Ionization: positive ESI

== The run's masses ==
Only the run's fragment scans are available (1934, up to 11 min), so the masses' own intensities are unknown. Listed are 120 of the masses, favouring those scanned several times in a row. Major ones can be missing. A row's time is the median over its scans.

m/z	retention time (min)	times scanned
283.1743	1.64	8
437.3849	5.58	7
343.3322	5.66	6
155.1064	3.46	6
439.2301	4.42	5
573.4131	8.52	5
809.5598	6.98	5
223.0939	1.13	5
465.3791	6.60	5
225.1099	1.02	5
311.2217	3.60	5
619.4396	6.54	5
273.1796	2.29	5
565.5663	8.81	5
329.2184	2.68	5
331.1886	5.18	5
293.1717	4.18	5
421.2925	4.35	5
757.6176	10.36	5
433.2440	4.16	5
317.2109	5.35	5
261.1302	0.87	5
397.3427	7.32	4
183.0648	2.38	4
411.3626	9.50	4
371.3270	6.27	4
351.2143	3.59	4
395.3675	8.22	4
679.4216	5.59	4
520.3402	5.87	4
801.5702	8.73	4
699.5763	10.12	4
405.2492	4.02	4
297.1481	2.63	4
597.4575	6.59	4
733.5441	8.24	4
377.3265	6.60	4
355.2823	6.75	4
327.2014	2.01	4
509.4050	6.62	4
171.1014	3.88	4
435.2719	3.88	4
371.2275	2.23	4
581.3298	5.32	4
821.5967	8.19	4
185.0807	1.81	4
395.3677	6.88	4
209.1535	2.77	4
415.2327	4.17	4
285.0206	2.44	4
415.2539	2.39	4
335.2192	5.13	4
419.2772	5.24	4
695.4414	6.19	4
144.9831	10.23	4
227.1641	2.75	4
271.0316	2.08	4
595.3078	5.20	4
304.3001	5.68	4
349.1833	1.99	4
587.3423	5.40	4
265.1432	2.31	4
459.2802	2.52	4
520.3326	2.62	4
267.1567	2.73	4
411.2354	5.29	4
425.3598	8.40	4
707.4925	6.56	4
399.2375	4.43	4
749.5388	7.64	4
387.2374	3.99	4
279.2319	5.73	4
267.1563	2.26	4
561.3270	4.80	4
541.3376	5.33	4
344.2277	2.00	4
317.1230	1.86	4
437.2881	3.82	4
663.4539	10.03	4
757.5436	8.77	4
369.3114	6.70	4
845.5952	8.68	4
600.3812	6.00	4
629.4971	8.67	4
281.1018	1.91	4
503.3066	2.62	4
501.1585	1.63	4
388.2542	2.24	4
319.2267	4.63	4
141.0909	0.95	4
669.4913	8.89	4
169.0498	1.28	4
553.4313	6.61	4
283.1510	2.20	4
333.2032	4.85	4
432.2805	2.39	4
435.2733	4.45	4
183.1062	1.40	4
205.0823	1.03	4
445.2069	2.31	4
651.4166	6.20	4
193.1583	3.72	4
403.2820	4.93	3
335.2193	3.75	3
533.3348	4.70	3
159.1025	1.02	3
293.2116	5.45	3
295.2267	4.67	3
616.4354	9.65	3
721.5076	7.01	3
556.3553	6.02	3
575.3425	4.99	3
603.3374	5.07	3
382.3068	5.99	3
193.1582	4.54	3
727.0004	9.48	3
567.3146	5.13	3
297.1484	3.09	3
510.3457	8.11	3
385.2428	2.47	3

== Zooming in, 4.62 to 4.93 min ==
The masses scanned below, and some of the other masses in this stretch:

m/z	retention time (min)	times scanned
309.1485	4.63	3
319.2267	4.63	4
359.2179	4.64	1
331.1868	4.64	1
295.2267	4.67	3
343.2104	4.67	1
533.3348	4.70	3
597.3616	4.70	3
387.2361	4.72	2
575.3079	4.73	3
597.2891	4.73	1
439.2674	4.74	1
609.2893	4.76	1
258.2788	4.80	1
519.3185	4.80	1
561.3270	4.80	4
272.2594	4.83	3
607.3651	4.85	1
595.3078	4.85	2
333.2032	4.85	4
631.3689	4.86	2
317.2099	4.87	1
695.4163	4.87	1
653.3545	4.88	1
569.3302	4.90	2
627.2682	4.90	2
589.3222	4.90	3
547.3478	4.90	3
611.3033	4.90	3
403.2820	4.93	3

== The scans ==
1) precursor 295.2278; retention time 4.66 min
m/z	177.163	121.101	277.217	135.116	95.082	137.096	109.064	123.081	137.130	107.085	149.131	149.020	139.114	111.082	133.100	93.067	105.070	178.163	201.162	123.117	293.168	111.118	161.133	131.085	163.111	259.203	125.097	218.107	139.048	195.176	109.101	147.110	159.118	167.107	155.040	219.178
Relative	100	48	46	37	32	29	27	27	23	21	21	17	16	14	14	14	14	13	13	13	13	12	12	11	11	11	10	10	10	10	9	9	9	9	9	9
Ion formula probably C18H31O3+. A better scan would help confirm this.
Annotated peaks: 105.070: C8H9+ | 107.085: C8H11+ | 109.064: C7H9O+ | 109.101: C8H13+ | 121.101: C9H13+ | 123.081: C8H11O+ | 123.117: C9H15+ | 131.085: C10H11+ | 133.100: C10H13+ | 135.116: C10H15+ | 137.096: C9H13O+ | 149.131: C11H17+ | 163.111: C11H15O+ | 167.107: C10H15O2+ | 177.163: C13H21+ | 201.162: C15H21+

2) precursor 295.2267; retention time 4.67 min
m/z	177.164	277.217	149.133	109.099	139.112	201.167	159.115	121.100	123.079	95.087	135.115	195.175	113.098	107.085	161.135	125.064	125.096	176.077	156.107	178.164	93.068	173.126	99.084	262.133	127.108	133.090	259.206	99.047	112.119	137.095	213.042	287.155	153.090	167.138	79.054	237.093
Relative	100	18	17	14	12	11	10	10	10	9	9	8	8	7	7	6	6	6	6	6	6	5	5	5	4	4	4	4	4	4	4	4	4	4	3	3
C18H31O3+; most likely C18H30O3 as [M+H]+. No structure assigned.
Annotated peaks: 107.085: C8H11+ | 121.100: C9H13+ | 125.096: C8H13O+ | 137.095: C9H13O+ | 139.112: C9H15O+ | 177.164: C13H21+

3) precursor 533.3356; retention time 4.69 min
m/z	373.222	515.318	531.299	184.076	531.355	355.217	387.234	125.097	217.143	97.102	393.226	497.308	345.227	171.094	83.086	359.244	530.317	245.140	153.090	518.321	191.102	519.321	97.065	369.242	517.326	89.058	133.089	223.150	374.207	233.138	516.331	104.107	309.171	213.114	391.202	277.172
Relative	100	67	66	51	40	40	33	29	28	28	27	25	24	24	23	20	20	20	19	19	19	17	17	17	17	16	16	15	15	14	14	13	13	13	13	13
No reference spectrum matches. Formula: undetermined. Fragments with one fitting formula: 83.086 C6H11+.

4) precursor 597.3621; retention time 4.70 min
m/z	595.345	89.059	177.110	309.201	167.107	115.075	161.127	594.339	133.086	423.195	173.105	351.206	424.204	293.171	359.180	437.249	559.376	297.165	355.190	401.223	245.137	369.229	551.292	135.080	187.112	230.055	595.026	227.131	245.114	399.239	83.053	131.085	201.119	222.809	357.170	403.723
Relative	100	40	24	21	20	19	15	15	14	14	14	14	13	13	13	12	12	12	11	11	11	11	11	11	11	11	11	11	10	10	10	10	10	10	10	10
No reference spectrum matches. Formula: undetermined. Fragments with one fitting formula: 167.107 C10H15O2+, 135.080 C9H11O+, 133.086 C6H13O3+, 131.085 C10H11+, 115.075 C6H11O2+, 89.059 C4H9O2+.

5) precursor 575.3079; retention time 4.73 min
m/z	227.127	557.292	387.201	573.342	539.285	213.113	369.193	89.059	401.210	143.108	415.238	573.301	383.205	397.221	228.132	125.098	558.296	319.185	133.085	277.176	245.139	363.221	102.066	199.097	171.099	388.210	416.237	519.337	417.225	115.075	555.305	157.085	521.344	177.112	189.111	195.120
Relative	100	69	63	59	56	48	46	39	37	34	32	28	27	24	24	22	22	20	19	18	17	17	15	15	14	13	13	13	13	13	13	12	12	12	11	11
Ion formula probably C28H47O12+. A better scan would help confirm this.

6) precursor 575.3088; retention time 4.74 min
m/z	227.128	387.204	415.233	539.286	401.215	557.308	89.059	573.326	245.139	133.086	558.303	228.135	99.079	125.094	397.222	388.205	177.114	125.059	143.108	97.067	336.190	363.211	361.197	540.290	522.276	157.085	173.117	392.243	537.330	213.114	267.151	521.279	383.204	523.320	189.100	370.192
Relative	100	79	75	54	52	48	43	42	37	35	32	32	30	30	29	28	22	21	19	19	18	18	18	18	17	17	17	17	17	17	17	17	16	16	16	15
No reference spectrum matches. Formula: undetermined. Precursor loses 2 H2O to 539.286. Fragments with one fitting formula: 173.117 C9H17O3+, 157.085 C8H13O3+, 133.086 C6H13O3+.

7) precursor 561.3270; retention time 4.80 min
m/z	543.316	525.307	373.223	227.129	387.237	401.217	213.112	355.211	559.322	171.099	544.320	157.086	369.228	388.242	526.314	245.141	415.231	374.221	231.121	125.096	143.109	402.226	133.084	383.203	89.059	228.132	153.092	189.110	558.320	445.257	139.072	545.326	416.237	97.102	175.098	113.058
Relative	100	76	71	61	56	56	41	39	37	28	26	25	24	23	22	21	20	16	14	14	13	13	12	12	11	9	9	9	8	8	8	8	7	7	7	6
Ion formula probably C28H49O11+.

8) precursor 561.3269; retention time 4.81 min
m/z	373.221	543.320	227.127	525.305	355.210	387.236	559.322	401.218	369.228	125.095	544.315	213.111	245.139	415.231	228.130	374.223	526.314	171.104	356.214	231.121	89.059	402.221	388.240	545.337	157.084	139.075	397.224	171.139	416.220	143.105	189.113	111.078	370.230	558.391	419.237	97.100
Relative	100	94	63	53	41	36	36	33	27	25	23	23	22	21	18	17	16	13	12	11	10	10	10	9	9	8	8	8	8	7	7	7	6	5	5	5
Ion formula probably C28H49O11+.
Annotated peaks: 89.059: C4H9O2+ | 97.100: C7H13+ | 139.075: C8H11O2+ | 213.111: C11H17O4+ | 227.127: C12H19O4+ | 231.121: C11H19O5+ | 355.210: C19H31O6+ | 373.221: C19H33O7+ | 387.236: C20H35O7+ | 415.231: C21H35O8+ | 525.305: C28H45O9+ (2 H2O lost) | 526.314: C28H46O9+•

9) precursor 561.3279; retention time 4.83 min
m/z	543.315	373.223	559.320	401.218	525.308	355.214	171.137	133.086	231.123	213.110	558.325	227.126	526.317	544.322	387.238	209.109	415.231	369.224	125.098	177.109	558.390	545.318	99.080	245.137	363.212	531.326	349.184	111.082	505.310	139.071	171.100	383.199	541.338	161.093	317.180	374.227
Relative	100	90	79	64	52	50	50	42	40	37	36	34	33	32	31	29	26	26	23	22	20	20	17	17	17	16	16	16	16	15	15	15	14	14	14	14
The ion is C28H49O11+. A better scan would help confirm this.

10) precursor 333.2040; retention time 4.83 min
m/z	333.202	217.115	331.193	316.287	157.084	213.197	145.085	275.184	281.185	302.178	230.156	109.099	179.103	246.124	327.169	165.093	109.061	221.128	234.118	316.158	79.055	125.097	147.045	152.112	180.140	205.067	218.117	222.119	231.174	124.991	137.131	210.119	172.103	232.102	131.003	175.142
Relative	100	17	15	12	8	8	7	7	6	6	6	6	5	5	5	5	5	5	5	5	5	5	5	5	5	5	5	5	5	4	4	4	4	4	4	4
Ion formula probably C18H30NaO4+. A better scan would help confirm this.

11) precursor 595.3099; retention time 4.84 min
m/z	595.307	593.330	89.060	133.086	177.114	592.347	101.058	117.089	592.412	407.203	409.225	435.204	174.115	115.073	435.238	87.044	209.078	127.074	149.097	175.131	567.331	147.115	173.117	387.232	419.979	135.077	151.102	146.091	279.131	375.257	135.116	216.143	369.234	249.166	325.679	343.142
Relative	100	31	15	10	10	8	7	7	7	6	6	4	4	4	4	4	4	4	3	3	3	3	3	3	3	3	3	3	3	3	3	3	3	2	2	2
Ion formula probably C29H48NaO11+. Another ion of the same compound would help confirm this.

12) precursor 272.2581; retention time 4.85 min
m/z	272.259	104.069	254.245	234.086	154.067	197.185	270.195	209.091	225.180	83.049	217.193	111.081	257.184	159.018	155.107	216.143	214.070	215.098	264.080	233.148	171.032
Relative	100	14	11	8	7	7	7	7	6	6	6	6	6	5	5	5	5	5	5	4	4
Ion formula probably C16H34NO2+.

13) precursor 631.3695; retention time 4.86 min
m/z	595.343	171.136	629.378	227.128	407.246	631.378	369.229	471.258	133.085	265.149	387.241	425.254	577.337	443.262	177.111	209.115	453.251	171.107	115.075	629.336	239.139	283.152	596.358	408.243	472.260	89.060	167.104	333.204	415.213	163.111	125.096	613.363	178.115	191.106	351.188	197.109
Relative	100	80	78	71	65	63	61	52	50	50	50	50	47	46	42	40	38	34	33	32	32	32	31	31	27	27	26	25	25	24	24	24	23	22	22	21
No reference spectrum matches. Formula: undetermined. Precursor loses 3 H2O to 577.337. Fragments with one fitting formula: 163.111 C11H15O+, 125.096 C8H13O+, 115.075 C6H11O2+.

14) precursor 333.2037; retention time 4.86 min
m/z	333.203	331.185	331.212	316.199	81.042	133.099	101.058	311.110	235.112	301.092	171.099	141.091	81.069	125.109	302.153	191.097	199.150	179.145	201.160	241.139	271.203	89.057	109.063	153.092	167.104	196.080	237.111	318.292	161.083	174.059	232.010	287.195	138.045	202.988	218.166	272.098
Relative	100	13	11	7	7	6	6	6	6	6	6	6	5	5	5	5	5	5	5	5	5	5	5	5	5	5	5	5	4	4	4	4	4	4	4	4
Ion formula probably C18H30NaO4+. A better scan would help confirm this.

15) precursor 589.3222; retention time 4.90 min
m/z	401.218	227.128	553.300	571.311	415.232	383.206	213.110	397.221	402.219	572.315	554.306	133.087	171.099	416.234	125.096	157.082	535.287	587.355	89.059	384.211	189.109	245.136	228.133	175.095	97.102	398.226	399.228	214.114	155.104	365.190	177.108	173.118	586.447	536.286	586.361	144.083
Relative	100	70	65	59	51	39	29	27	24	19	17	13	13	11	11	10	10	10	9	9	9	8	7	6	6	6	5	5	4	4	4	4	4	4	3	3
The ion is C29H49O12+. A better scan would help confirm this.

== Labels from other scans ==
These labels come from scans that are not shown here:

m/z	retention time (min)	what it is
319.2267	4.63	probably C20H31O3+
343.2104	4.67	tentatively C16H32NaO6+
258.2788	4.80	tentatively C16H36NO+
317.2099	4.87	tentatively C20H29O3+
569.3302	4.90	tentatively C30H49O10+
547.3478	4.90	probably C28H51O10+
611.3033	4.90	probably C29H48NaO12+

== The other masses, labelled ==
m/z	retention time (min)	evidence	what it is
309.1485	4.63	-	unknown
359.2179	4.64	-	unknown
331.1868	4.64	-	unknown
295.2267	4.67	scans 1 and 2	probably C18H30O3 [M+H]+
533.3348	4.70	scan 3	unknown
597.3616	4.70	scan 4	unknown
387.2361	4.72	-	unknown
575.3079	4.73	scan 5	tentatively C28H47O12+
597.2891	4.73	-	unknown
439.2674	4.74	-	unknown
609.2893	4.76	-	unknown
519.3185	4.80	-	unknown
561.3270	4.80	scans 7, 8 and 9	tentatively C28H49O11+
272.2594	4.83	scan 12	tentatively C16H34NO2+
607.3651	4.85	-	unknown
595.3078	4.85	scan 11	tentatively C29H48NaO11+
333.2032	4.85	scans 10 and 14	tentatively C18H30NaO4+
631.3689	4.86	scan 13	unknown
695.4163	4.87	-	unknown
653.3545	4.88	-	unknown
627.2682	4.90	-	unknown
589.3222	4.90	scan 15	probably C29H49O12+
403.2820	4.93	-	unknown